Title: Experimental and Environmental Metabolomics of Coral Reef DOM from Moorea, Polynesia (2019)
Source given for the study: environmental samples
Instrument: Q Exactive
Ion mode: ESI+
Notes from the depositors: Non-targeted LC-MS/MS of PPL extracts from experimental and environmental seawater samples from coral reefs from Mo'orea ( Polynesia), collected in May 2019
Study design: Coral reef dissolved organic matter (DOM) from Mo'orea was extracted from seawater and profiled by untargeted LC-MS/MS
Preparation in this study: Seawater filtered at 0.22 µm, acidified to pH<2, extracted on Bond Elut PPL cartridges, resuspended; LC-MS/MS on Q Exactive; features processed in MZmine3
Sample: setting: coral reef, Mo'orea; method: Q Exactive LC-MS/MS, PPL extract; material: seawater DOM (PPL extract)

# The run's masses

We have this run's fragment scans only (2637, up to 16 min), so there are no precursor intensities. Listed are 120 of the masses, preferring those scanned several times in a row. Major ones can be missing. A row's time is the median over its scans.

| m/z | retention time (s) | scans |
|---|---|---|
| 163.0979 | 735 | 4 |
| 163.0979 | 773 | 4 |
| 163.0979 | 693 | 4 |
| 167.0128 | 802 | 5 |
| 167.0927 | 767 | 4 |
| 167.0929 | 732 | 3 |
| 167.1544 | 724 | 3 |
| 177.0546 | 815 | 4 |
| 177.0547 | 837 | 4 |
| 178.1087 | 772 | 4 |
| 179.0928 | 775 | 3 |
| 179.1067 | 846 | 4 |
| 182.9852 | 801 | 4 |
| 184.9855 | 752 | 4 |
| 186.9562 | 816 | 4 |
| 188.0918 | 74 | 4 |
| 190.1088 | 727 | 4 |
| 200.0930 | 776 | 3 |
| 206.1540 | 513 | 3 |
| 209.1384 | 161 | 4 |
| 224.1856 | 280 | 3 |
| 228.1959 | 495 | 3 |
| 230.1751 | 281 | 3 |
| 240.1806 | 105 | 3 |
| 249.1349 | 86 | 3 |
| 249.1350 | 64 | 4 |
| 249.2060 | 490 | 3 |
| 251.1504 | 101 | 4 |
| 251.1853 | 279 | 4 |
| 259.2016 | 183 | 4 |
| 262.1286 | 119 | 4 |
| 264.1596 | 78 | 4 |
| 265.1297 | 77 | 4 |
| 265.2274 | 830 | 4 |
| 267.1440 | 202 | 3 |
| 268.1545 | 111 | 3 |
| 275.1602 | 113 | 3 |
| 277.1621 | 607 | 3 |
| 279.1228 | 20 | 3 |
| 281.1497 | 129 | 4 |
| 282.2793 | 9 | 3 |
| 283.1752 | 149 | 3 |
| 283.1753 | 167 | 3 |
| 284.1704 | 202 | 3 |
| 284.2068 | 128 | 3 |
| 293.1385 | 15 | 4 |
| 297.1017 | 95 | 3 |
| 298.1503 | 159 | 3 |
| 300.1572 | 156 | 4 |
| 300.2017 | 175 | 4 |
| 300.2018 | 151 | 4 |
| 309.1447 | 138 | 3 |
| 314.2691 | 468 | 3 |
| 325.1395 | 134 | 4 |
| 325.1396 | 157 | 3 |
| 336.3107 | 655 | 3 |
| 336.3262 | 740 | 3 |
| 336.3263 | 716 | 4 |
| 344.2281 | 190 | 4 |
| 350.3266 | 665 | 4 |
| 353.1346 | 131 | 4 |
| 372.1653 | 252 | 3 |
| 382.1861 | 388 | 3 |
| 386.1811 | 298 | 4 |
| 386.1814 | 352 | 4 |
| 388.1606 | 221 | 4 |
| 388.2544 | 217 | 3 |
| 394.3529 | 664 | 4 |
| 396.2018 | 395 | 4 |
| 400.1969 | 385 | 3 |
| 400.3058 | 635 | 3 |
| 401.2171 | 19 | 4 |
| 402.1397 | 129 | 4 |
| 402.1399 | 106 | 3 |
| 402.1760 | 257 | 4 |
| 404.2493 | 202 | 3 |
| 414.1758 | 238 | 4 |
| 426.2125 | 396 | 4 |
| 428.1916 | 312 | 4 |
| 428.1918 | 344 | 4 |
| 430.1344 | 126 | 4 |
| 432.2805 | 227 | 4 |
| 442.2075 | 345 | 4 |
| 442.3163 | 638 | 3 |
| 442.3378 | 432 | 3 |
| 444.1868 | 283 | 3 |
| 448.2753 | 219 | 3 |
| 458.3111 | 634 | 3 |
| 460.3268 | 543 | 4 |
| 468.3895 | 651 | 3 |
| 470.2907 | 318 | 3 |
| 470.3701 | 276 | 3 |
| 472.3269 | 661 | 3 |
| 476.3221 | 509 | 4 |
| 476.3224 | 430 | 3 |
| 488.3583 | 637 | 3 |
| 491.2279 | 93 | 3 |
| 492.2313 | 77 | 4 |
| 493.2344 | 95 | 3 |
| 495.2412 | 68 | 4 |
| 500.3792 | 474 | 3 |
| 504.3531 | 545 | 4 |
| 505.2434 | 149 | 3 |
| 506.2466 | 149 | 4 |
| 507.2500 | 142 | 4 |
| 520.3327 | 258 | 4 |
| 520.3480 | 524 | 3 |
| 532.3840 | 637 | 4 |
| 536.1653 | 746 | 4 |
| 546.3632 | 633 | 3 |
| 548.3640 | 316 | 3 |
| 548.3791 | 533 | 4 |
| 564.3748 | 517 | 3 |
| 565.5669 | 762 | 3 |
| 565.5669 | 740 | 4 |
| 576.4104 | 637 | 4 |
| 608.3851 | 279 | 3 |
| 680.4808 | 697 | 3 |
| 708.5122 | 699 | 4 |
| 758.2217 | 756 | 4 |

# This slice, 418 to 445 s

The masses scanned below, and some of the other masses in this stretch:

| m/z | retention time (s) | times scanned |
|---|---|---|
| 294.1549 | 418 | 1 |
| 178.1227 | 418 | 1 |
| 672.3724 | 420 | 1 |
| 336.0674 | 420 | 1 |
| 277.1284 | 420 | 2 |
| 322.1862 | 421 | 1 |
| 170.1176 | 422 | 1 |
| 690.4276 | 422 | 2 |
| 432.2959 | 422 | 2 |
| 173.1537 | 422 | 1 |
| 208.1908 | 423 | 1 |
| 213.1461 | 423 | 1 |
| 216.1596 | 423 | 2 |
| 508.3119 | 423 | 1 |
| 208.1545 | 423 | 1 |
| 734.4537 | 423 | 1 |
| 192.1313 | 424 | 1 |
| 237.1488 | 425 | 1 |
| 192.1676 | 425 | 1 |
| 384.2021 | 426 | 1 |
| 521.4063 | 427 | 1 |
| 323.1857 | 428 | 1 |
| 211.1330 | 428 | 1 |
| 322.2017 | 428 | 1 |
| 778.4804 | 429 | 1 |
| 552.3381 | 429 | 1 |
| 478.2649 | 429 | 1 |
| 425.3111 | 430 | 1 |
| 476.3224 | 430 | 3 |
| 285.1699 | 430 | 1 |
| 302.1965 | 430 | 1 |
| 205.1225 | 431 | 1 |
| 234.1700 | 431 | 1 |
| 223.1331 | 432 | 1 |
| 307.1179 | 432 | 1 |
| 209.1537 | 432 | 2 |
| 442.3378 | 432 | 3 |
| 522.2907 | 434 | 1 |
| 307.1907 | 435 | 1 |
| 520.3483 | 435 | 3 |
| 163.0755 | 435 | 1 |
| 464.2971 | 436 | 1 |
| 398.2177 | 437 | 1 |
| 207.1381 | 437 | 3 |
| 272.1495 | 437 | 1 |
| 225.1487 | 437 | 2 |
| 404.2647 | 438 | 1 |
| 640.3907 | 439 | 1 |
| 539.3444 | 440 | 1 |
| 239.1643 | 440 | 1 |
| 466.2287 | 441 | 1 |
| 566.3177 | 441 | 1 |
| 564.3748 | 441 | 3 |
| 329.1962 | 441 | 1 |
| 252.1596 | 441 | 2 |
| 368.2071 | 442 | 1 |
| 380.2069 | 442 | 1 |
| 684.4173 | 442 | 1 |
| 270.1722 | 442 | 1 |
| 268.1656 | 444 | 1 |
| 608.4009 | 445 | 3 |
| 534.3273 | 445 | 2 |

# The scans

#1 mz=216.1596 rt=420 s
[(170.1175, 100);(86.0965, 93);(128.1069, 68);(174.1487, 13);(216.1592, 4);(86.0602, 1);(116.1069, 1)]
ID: Putatively Ethyl 3-(N-butylacetamido)propionate (C11H21NO3, [M+H]+): CCCCN(CCC(=O)OCC)C(C)=O. Belongs to Carboxylic acids and derivatives.
Annotated peaks: 86.0965 C5H12N+; 116.1069 C6H14NO+; 128.1069 C7H14NO+ (C4H8O2 lost); 170.1175 C9H16NO2+ (C2H6O lost); 174.1487 C9H20NO2+ (C2H2O lost); 216.1592 precursor

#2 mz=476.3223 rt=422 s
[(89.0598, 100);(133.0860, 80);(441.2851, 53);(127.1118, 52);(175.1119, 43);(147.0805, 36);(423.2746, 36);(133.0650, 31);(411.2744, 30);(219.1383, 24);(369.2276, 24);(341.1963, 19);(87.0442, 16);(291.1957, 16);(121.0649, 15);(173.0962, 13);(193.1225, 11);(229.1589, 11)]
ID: Losses from the precursor: H2O + NH3 to 441.2851. Candidate ion formulas, none certain: C24H46NO8+, score 0.59. Under C24H46NO8+: fragment formulas: 441.2851 C24H41O7+, 423.2746 C24H39O6+, 411.2744 C23H39O6+, 229.1589 C16H21O+, 219.1383 C14H19O2+, 193.1225 C12H17O2+, 175.1119 C12H15O+, 173.0962 C12H13O+, 147.0805 C10H11O+, 133.0860 C6H13O3+, 133.0650 C9H9O+, 127.1118 C8H15O+, 121.0649 C8H9O+, 89.0598 C4H9O2+, 87.0442 C4H7O2+.

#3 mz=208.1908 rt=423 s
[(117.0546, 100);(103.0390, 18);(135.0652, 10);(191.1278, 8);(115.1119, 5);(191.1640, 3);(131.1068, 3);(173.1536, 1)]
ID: Tentative composition C10H26NO3+. This scan alone may not settle the call. Some main peaks are unassigned, so the spectrum may be mixed.

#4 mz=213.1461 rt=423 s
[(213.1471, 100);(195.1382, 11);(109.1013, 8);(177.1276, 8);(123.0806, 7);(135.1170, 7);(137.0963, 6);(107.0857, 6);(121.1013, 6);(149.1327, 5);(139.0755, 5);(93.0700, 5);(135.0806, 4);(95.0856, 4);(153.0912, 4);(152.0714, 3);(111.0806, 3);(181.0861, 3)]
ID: Tentative composition C10H22NaO3+. Another ion of the same compound would help confirm this.

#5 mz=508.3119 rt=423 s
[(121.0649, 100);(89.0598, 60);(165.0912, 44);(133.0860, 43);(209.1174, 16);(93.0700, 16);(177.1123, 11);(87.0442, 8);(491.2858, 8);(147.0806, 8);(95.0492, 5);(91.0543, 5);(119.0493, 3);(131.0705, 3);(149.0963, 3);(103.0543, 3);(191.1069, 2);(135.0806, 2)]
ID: Likely OCCOCCOCCOCCOCCOCCOCCOCCOCCOc1ccccc1 (C24H42O10, [M+NH4]+). (p = 0.76). Likely class: Phenol ethers.
Annotated peaks: 87.0442 C4H7O2+; 89.0598 C4H9O2+; 91.0543 C7H7+; 93.0700 C7H9+; 95.0492 C6H7O+; 121.0649 C8H9O+; 133.0860 C6H13O3+; 147.0806 C10H11O+; 165.0912 C10H13O2+; 177.1123 C8H17O4+; 209.1174 C12H17O3+; 491.2858 C24H43O10+ (NH3 lost)
Ranked candidates for C24H42O10 [M+NH4]+: OCCOCCOCCOCCOCCOCCOCCOCCOCCOc1ccccc1, p=0.76; other, p=0.24

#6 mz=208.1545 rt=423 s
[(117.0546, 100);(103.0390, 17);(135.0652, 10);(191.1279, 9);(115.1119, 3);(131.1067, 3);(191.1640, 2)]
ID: C9H22NO4+; most likely C9H18O4 as [M+NH4]+. No structure assigned. Some main peaks are unassigned, so the spectrum may be mixed.

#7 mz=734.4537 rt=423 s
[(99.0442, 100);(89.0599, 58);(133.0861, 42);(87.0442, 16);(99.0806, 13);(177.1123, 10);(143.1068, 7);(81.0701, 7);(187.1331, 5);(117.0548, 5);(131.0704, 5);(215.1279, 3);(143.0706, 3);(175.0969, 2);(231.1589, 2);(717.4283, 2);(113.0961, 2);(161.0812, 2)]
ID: C33H68NO16+; most likely C33H64O16 as [M+NH4]+. No structure assigned. (p = 0.97).
Annotated peaks: 81.0701 C6H9+; 87.0442 C4H7O2+; 89.0599 C4H9O2+; 99.0442 C5H7O2+; 99.0806 C6H11O+; 117.0548 C5H9O3+; 131.0704 C6H11O3+; 133.0861 C6H13O3+; 143.1068 C8H15O2+; 177.1123 C8H17O4+; 187.1331 C10H19O3+

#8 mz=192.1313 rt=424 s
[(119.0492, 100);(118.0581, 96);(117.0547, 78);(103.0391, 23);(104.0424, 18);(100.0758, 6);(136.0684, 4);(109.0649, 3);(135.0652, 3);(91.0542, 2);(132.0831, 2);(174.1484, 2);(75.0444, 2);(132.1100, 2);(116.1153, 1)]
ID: Ion formula C9H19O4+; adduct and structure open. The selected precursor is its M+1 isotope peak.

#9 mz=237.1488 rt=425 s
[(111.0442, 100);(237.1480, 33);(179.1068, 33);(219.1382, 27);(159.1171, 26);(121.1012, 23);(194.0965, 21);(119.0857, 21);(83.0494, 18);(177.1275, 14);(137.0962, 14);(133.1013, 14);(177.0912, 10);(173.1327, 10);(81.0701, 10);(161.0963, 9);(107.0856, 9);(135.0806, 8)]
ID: C14H21O3+; most likely C14H20O3 as [M+H]+. No structure assigned. (p = 0.88).
Annotated peaks: 81.0701 C6H9+; 83.0494 C5H7O+; 107.0856 C8H11+; 111.0442 C6H7O2+; 119.0857 C9H11+; 121.1012 C9H13+; 133.1013 C10H13+; 135.0806 C9H11O+; 137.0962 C9H13O+; 159.1171 C12H15+ (C2H6O3 lost); 161.0963 C11H13O+ (C3H8O2 lost); 173.1327 C13H17+ (CH2O2 + H2O lost); 177.0912 C11H13O2+ (C3H8O lost); 177.1275 C12H17O+ (C2H4O2 lost); 179.1068 C11H15O2+ (C3H6O lost); 219.1382 C14H19O2+ (H2O lost); 237.1480 precursor

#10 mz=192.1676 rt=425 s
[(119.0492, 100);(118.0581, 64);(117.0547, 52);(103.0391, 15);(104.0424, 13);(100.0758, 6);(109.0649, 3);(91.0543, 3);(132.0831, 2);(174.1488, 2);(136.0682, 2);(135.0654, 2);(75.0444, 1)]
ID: No confident match or formula.

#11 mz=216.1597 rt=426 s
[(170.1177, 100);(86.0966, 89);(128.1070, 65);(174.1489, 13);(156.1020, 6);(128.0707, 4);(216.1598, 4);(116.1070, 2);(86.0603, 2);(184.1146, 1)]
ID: [M+H]+ of C11H21NO3: Ethyl 3-(N-butylacetamido)propionate, CCCCN(CCC(=O)OCC)C(C)=O. (p = 0.96).
Annotated peaks: 86.0966 C5H12N+; 128.0707 C6H10NO2+ (C5H12O lost); 128.1070 C7H14NO+ (C4H8O2 lost); 156.1020 C8H14NO2+ (C3H8O lost); 170.1177 C9H16NO2+ (C2H6O lost); 174.1489 C9H20NO2+ (C2H2O lost); 216.1598 precursor
Ranked candidates for C11H21NO3 [M+H]+: Ethyl 3-(N-butylacetamido)propionate, CCCCN(CCC(=O)OCC)C(C)=O, p=0.96; other, p=0.04

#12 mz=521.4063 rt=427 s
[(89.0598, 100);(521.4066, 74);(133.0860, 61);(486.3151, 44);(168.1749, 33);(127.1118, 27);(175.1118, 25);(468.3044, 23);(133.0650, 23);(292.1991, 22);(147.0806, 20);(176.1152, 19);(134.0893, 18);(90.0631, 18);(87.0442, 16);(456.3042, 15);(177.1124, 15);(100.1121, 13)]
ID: C29H53N4O4+; most likely C29H52N4O4 as [M+H]+. No structure assigned. This scan alone may not settle the call. (p = 0.81).
Annotated peaks: 87.0442 C4H7O2+; 100.1121 C6H14N+; 127.1118 C8H15O+; 133.0650 C9H9O+; 147.0806 C10H11O+; 168.1749 C11H22N+; 175.1118 C12H15O+; 521.4066 precursor

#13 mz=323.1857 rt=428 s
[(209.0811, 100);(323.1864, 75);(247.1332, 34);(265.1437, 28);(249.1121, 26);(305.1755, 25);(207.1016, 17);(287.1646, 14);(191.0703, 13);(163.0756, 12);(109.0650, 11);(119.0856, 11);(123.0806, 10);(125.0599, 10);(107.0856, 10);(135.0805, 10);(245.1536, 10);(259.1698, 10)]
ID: Ion formula C18H27O5+; adduct and structure open. (p = 1.00).
Annotated peaks: 107.0856 C8H11+; 109.0650 C7H9O+; 119.0856 C9H11+; 123.0806 C8H11O+; 125.0599 C7H9O2+; 135.0805 C9H11O+; 163.0756 C10H11O2+; 191.0703 C11H11O3+; 207.1016 C12H15O3+; 209.0811 C11H13O4+; 245.1536 C16H21O2+ (C2H6O3 lost); 247.1332 C15H19O3+ (C3H8O2 lost); 249.1121 C14H17O4+ (C4H10O lost); 259.1698 C17H23O2+ (CH2O2 + H2O lost); 265.1437 C15H21O4+ (C3H6O lost); 287.1646 C18H23O3+ (2 H2O lost); 305.1755 C18H25O4+ (H2O lost); 323.1864 precursor

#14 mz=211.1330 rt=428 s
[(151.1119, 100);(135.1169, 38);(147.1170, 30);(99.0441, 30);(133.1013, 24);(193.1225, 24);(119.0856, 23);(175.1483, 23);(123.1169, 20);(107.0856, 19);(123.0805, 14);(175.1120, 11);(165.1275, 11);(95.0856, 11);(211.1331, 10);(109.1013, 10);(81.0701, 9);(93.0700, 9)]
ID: C12H19O3+; most likely C12H18O3 as [M+H]+. No structure assigned. (p = 0.85).
Annotated peaks: 81.0701 C6H9+; 93.0700 C7H9+; 95.0856 C7H11+; 99.0441 C5H7O2+; 107.0856 C8H11+; 109.1013 C8H13+; 119.0856 C9H11+ (C3H8O3 lost); 123.0805 C8H11O+ (C4H8O2 lost); 123.1169 C9H15+ (C3H4O3 lost); 133.1013 C10H13+ (C2H6O3 lost); 135.1169 C10H15+ (C2H4O3 lost); 147.1170 C11H15+ (CH2O2 + H2O lost); 151.1119 C10H15O+ (C2H4O2 lost); 165.1275 C11H17O+ (CH2O2 lost); 175.1120 C12H15O+ (2 H2O lost); 193.1225 C12H17O2+ (H2O lost); 211.1331 precursor

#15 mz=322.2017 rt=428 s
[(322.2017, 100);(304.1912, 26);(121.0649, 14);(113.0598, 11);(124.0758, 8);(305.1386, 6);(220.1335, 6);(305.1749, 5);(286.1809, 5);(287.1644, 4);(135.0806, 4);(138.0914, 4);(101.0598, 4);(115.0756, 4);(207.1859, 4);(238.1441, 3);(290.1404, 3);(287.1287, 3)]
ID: Ion formula C18H28NO4+; adduct and structure open. (p = 1.00).
Annotated peaks: 101.0598 C5H9O2+; 113.0598 C6H9O2+; 115.0756 C6H11O2+; 121.0649 C8H9O+; 124.0758 C7H10NO+; 135.0806 C9H11O+; 138.0914 C8H12NO+; 220.1335 C13H18NO2+; 238.1441 C13H20NO3+ (C5H8O lost); 286.1809 C18H24NO2+ (2 H2O lost); 287.1644 C18H23O3+ (H2O + NH3 lost); 304.1912 C18H26NO3+ (H2O lost); 305.1749 C18H25O4+ (NH3 lost); 322.2017 precursor

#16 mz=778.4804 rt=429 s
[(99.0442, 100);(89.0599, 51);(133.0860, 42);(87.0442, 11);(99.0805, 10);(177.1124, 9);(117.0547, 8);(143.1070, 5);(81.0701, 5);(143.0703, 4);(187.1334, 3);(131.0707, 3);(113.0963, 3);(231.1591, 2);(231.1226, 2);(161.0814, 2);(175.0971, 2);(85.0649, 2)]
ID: C35H72NO17+; most likely C35H68O17 as [M+NH4]+. No structure assigned. (p = 0.99).
Annotated peaks: 81.0701 C6H9+; 87.0442 C4H7O2+; 89.0599 C4H9O2+; 99.0442 C5H7O2+; 99.0805 C6H11O+; 117.0547 C5H9O3+; 133.0860 C6H13O3+; 143.1070 C8H15O2+; 177.1124 C8H17O4+
Ranked candidates for C35H68O17 [M+NH4]+: C#CCOCCOCCOCCOCCOCCOCCOCCOCCOCCOCCOCCOCCOCCOCCOCCOCCO, p=0.16; other, p=0.84

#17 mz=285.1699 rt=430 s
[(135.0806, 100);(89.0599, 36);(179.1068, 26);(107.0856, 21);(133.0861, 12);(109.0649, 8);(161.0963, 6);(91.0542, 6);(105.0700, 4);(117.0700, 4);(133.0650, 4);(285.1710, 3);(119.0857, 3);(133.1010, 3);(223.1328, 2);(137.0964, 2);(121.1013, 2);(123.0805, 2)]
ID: Ion formula C15H25O5+; adduct and structure open. (p = 1.00).
Annotated peaks: 89.0599 C4H9O2+; 91.0542 C7H7+; 105.0700 C8H9+; 107.0856 C8H11+; 109.0649 C7H9O+; 133.0861 C6H13O3+; 135.0806 C9H11O+; 179.1068 C11H15O2+; 285.1710 precursor

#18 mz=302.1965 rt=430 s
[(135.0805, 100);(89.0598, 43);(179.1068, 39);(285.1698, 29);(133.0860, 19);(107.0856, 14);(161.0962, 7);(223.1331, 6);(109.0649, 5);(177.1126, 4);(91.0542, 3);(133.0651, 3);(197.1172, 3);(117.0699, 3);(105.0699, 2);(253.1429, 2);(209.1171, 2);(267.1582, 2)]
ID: C15H28NO5+; most likely C15H24O5 as [M+NH4]+. No structure assigned. (p = 0.99).
Annotated peaks: 89.0598 C4H9O2+; 107.0856 C8H11+; 109.0649 C7H9O+; 133.0860 C6H13O3+; 135.0805 C9H11O+; 161.0962 C11H13O+; 223.1331 C13H19O3+; 285.1698 C15H25O5+ (NH3 lost)
Ranked candidates for C15H24O5 [M+NH4]+: 2-[2-[2-[2-(3-methylphenoxy)ethoxy]ethoxy]ethoxy]ethanol, Cc1cccc(OCCOCCOCCOCCO)c1, p=0.13; 2-[2-[2-[2-(4-methylphenoxy)ethoxy]ethoxy]ethoxy]ethanol, Cc1ccc(OCCOCCOCCOCCO)cc1, p=0.11; CC1=CC2OCCOCCOCCOCCOC2C=C1, p=0.10; other, p=0.66

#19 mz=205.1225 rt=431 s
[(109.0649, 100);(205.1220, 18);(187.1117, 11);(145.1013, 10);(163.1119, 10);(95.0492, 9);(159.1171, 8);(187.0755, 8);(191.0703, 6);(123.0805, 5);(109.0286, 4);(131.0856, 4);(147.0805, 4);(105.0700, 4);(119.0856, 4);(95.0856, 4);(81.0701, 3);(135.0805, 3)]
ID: Ion formula C13H17O2+; adduct and structure open. May be an in-source fragment. (p = 1.00).
Annotated peaks: 95.0492 C6H7O+; 105.0700 C8H9+; 109.0286 C6H5O2+ (C7H12 lost); 109.0649 C7H9O+ (C6H8O lost); 119.0856 C9H11+ (C4H6O2 lost); 123.0805 C8H11O+ (C5H6O lost); 131.0856 C10H11+ (C3H6O2 lost); 145.1013 C11H13+ (C2H4O2 lost); 147.0805 C10H11O+ (C3H6O lost); 159.1171 C12H15+ (CH2O2 lost); 163.1119 C11H15O+ (C2H2O lost); 187.1117 C13H15O+ (H2O lost); 205.1220 precursor

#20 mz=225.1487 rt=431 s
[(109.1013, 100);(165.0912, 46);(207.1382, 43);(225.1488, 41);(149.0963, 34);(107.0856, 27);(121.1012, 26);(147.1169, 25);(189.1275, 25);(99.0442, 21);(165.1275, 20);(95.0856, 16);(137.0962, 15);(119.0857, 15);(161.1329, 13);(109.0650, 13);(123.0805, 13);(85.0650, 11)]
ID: C13H21O3+; most likely C13H20O3 as [M+H]+. No structure assigned. (p = 0.90).
Annotated peaks: 85.0650 C5H9O+; 95.0856 C7H11+; 99.0442 C5H7O2+; 107.0856 C8H11+; 109.0650 C7H9O+; 109.1013 C8H13+; 119.0857 C9H11+; 121.1012 C9H13+; 123.0805 C8H11O+; 137.0962 C9H13O+ (C4H8O2 lost); 147.1169 C11H15+ (C2H6O3 lost); 149.0963 C10H13O+ (C3H8O2 lost); 161.1329 C12H17+ (CH2O2 + H2O lost); 165.0912 C10H13O2+ (C3H8O lost); 165.1275 C11H17O+ (C2H4O2 lost); 189.1275 C13H17O+ (2 H2O lost); 207.1382 C13H19O2+ (H2O lost); 225.1488 precursor

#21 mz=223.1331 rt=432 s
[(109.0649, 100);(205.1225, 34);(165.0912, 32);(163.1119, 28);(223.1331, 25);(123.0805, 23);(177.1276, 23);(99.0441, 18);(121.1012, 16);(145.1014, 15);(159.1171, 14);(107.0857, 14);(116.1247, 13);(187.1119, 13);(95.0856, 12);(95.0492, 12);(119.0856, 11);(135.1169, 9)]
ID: Ion formula C13H19O3+; adduct and structure open. (p = 1.00).
Annotated peaks: 95.0492 C6H7O+; 95.0856 C7H11+; 99.0441 C5H7O2+; 107.0857 C8H11+; 109.0649 C7H9O+; 119.0856 C9H11+; 121.1012 C9H13+; 123.0805 C8H11O+; 135.1169 C10H15+ (C3H4O3 lost); 145.1014 C11H13+ (C2H6O3 lost); 159.1171 C12H15+ (CH2O2 + H2O lost); 163.1119 C11H15O+ (C2H4O2 lost); 165.0912 C10H13O2+ (C3H6O lost); 177.1276 C12H17O+ (CH2O2 lost); 187.1119 C13H15O+ (2 H2O lost); 205.1225 C13H17O2+ (H2O lost); 223.1331 precursor

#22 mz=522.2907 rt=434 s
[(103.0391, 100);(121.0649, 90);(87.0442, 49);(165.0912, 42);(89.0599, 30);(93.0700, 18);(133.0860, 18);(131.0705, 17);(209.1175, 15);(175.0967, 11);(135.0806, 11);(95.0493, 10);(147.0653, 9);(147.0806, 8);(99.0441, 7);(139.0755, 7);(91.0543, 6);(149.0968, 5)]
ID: C24H44NO11+; most likely C24H40O11 as [M+NH4]+. No structure assigned. (p = 0.99).
Annotated peaks: 87.0442 C4H7O2+; 89.0599 C4H9O2+; 91.0543 C7H7+; 93.0700 C7H9+; 95.0493 C6H7O+; 99.0441 C5H7O2+; 103.0391 C4H7O3+; 121.0649 C8H9O+; 131.0705 C6H11O3+; 133.0860 C6H13O3+; 135.0806 C9H11O+; 139.0755 C8H11O2+; 147.0653 C6H11O4+; 147.0806 C10H11O+; 149.0968 C10H13O+; 165.0912 C10H13O2+; 175.0967 C8H15O4+; 209.1175 C12H17O3+
Ranked candidates for C24H40O11 [M+NH4]+: O=C(O)COCCOCCOCCOCCOCCOCCOCCOCCOc1ccccc1, p=0.27; other, p=0.73

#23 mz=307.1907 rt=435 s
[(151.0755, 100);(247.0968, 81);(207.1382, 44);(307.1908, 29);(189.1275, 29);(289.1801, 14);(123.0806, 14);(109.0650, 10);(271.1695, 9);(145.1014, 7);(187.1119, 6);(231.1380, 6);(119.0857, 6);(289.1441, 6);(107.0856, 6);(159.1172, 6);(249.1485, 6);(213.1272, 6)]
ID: Ion formula C18H27O4+; adduct and structure open. (p = 1.00).
Annotated peaks: 107.0856 C8H11+; 109.0650 C7H9O+; 119.0857 C9H11+; 123.0806 C8H11O+; 145.1014 C11H13+; 151.0755 C9H11O2+; 159.1172 C12H15+; 187.1119 C13H15O+; 189.1275 C13H17O+; 207.1382 C13H19O2+; 213.1272 C15H17O+; 231.1380 C15H19O2+ (C3H8O2 lost); 249.1485 C15H21O3+ (C3H6O lost); 271.1695 C18H23O2+ (2 H2O lost); 289.1801 C18H25O3+ (H2O lost); 307.1908 precursor

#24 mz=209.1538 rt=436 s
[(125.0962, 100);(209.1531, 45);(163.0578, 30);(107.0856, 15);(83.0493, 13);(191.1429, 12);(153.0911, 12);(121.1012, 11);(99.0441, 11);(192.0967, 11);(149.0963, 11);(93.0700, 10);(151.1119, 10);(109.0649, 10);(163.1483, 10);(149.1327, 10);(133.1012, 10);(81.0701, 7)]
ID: Ion formula C13H21O2+; adduct and structure open. (p = 1.00).
Annotated peaks: 81.0701 C6H9+; 83.0493 C5H7O+; 93.0700 C7H9+; 99.0441 C5H7O2+; 107.0856 C8H11+; 109.0649 C7H9O+; 121.1012 C9H13+ (C4H8O2 lost); 125.0962 C8H13O+ (C5H8O lost); 133.1012 C10H13+ (C3H8O2 lost); 149.0963 C10H13O+ (C3H8O lost); 149.1327 C11H17+ (C2H4O2 lost); 151.1119 C10H15O+ (C3H6O lost); 153.0911 C9H13O2+ (C4H8 lost); 163.1483 C12H19+ (CH2O2 lost); 191.1429 C13H19O+ (H2O lost); 209.1531 precursor

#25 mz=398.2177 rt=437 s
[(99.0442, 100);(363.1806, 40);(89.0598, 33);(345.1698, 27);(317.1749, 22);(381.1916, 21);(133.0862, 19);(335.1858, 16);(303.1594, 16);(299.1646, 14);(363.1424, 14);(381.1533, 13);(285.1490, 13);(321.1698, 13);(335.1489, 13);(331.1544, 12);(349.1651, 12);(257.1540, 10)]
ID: C20H32NO7+; most likely C20H28O7 as [M+NH4]+. No structure assigned. (p = 0.98).
Annotated peaks: 89.0598 C4H9O2+; 99.0442 C5H7O2+; 133.0862 C6H13O3+; 257.1540 C17H21O2+; 285.1490 C18H21O3+; 299.1646 C19H23O3+; 303.1594 C18H23O4+; 317.1749 C19H25O4+; 321.1698 C18H25O5+ (C2H7NO2 lost); 331.1544 C19H23O5+; 335.1489 C18H23O6+; 335.1858 C19H27O5+ (CH5NO2 lost); 345.1698 C20H25O5+ (2 H2O + NH3 lost); 349.1651 C19H25O6+; 363.1806 C20H27O6+ (H2O + NH3 lost); 381.1916 C20H29O7+ (NH3 lost)

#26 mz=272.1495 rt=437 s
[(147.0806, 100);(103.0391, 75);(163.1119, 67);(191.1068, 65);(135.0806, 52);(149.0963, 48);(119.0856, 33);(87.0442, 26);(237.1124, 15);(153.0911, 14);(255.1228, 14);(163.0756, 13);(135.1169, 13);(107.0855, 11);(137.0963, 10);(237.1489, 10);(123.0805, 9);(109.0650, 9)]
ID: C13H22NO5+; most likely C13H18O5 as [M+NH4]+. No structure assigned. (p = 0.99).
Annotated peaks: 87.0442 C4H7O2+; 103.0391 C4H7O3+; 107.0855 C8H11+; 109.0650 C7H9O+; 119.0856 C9H11+; 123.0805 C8H11O+; 135.0806 C9H11O+; 135.1169 C10H15+; 137.0963 C9H13O+; 147.0806 C10H11O+; 149.0963 C10H13O+; 153.0911 C9H13O2+; 163.0756 C10H11O2+; 163.1119 C11H15O+; 191.1068 C12H15O2+; 237.1124 C13H17O4+ (H2O + NH3 lost); 255.1228 C13H19O5+ (NH3 lost)

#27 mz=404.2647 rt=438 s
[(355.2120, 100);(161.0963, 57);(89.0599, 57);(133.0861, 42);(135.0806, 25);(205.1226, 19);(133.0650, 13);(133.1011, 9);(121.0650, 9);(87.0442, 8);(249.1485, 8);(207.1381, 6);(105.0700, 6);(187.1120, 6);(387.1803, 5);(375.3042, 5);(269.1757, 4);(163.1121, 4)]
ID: C20H38NO7+; most likely C20H34O7 as [M+NH4]+. No structure assigned. (p = 0.95).
Annotated peaks: 87.0442 C4H7O2+; 89.0599 C4H9O2+; 105.0700 C8H9+; 121.0650 C8H9O+; 133.0650 C9H9O+; 133.0861 C6H13O3+; 133.1011 C10H13+; 135.0806 C9H11O+; 161.0963 C11H13O+; 163.1121 C11H15O+; 187.1120 C13H15O+; 205.1226 C13H17O2+; 207.1381 C13H19O2+; 269.1757 C15H25O4+; 355.2120 C19H31O6+

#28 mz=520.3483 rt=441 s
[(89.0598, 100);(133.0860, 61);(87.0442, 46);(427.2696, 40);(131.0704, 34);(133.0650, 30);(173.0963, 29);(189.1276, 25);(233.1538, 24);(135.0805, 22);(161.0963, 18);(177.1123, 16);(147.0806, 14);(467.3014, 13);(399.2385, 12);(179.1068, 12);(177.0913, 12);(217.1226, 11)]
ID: C26H50NO9+; most likely C26H46O9 as [M+NH4]+. No structure assigned. (p = 1.00).
Annotated peaks: 87.0442 C4H7O2+; 89.0598 C4H9O2+; 131.0704 C6H11O3+; 133.0650 C9H9O+; 133.0860 C6H13O3+; 135.0805 C9H11O+; 147.0806 C10H11O+; 161.0963 C11H13O+; 173.0963 C12H13O+; 177.0913 C11H13O2+; 177.1123 C8H17O4+; 179.1068 C11H15O2+; 189.1276 C13H17O+; 217.1226 C14H17O2+; 233.1538 C15H21O2+; 427.2696 C23H39O7+; 467.3014 C26H43O7+ (2 H2O + NH3 lost)

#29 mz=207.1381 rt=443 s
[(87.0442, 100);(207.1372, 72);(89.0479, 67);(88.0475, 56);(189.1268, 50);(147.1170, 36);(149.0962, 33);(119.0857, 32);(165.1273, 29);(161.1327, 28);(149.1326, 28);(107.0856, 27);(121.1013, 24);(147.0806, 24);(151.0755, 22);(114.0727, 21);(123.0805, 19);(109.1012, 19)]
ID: Appears at about the same time as scan 20, and together they fit one molecule, C13H20O3, as [M+H]+ there and [M+H-H2O]+ here. So this ion is probably C13H19O2+.
Annotated peaks: 87.0442 C4H7O2+; 107.0856 C8H11+; 109.1012 C8H13+ (C5H6O2 lost); 119.0857 C9H11+ (C4H8O2 lost); 121.1013 C9H13+ (C4H6O2 lost); 123.0805 C8H11O+ (C5H8O lost); 147.0806 C10H11O+ (C3H8O lost); 147.1170 C11H15+ (C2H4O2 lost); 149.0962 C10H13O+ (C3H6O lost); 149.1326 C11H17+ (C2H2O2 lost); 151.0755 C9H11O2+ (C4H8 lost); 161.1327 C12H17+ (CH2O2 lost); 165.1273 C11H17O+ (C2H2O lost); 189.1268 C13H17O+ (H2O lost); 207.1372 precursor

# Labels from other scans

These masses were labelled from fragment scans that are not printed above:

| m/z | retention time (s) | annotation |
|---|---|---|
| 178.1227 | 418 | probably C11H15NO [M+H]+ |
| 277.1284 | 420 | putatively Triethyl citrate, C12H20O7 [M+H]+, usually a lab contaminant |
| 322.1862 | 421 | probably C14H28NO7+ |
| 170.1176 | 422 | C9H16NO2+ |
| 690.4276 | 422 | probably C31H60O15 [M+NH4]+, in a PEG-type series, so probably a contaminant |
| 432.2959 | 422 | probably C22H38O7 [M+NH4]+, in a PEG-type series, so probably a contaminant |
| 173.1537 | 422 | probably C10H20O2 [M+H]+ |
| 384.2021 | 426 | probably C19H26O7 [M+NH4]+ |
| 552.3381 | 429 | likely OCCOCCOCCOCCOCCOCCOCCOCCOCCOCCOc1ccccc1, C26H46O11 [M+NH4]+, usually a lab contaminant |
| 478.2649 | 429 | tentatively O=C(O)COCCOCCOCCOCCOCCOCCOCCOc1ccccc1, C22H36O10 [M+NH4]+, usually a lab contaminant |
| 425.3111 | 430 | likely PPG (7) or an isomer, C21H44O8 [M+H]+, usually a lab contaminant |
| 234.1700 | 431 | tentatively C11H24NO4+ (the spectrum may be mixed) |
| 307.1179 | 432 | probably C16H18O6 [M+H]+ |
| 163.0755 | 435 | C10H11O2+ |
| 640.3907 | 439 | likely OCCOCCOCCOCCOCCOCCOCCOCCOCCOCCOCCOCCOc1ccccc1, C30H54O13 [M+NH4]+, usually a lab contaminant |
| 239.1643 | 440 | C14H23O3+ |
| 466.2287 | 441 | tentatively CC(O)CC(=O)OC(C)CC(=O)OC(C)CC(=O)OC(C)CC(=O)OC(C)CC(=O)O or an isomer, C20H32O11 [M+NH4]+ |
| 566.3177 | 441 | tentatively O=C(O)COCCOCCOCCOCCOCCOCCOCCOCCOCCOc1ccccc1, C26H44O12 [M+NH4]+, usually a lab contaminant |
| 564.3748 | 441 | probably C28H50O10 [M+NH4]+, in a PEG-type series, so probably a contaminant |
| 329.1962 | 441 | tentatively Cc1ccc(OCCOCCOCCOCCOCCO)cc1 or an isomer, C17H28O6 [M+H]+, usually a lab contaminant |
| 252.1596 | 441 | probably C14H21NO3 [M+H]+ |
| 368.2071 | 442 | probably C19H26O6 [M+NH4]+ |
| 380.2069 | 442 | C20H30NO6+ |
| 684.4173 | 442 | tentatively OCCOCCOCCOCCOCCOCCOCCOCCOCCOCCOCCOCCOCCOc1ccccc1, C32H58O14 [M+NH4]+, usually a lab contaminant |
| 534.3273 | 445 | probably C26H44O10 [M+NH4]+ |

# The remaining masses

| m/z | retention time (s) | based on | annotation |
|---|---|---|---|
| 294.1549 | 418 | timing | probably [M+NH4]+ of the molecule that gives 277.1284 (putatively Triethyl citrate), usually a lab contaminant |
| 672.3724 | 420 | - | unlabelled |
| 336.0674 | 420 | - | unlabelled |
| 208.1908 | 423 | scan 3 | tentatively C10H26NO3+ (the spectrum may be mixed) |
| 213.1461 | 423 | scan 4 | tentatively C10H22NaO3+ |
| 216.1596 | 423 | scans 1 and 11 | putatively Ethyl 3-(N-butylacetamido)propionate, C11H21NO3 [M+H]+ |
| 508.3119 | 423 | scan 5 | likely OCCOCCOCCOCCOCCOCCOCCOCCOCCOc1ccccc1, C24H42O10 [M+NH4]+, usually a lab contaminant |
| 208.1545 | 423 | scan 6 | probably C9H18O4 [M+NH4]+ (the spectrum may be mixed) |
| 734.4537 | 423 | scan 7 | probably C33H64O16 [M+NH4]+, in a PEG-type series, so probably a contaminant |
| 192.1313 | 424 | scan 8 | perhaps an isotope peak of C9H19O4+ |
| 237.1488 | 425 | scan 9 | probably C14H20O3 [M+H]+ |
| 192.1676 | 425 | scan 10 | unlabelled |
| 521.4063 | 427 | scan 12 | probably C29H52N4O4 [M+H]+ |
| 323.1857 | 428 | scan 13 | C18H27O5+ |
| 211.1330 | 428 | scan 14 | probably C12H18O3 [M+H]+ |
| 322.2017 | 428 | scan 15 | C18H28NO4+ |
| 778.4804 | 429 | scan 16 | probably C35H68O17 [M+NH4]+, in a PEG-type series, so probably a contaminant |
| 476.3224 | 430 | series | likely an ethoxylated polymer, one of a series 44.026 Da apart in neutral mass |
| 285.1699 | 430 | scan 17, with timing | probably [M+H]+ of the molecule that gives 302.1965 (C15H24O5), in a PEG-type series, so probably a contaminant |
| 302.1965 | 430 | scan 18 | probably C15H24O5 [M+NH4]+, in a PEG-type series, so probably a contaminant |
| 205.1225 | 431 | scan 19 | C13H17O2+ |
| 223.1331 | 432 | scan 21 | C13H19O3+ |
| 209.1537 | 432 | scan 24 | C13H21O2+ |
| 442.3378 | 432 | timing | probably [M+NH4]+ of the molecule that gives 425.3111 (likely PPG (7) or an isomer), usually a lab contaminant |
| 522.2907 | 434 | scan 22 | probably C24H40O11 [M+NH4]+, in a PEG-type series, so probably a contaminant |
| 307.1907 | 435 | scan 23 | C18H27O4+ |
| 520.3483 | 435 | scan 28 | probably C26H46O9 [M+NH4]+, in a PEG-type series, so probably a contaminant |
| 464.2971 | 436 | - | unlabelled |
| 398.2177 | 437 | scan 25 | probably C20H28O7 [M+NH4]+ |
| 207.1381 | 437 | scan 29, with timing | probably [M+H-H2O]+ of the molecule that gives 225.1487 (C13H20O3) |
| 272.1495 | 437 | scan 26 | probably C13H18O5 [M+NH4]+, in a PEG-type series, so probably a contaminant |
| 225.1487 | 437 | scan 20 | probably C13H20O3 [M+H]+ |
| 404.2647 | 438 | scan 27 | probably C20H34O7 [M+NH4]+ |
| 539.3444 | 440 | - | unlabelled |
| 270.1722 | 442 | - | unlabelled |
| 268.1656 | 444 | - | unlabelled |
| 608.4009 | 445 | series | likely an ethoxylated polymer, one of a series 44.026 Da apart in neutral mass |

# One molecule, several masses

- At 420 s, 2 masses probably come from one molecule, putatively Triethyl citrate (C12H20O7), usually a lab contaminant: 277.1284 [M+H]+ and 294.1549 [M+NH4]+.
- At 430 s, 2 masses probably come from one molecule, likely PPG (7) or an isomer (C21H44O8), usually a lab contaminant: 425.3111 [M+H]+ and 442.3378 [M+NH4]+.
- At 430 s, 2 masses probably come from one molecule, C15H24O5, in a PEG-type series, so probably a contaminant: 302.1965 [M+NH4]+ and 285.1699 [M+H]+.
- At 437 s, 2 masses probably come from one molecule, C13H20O3: 225.1487 [M+H]+ and 207.1381 [M+H-H2O]+.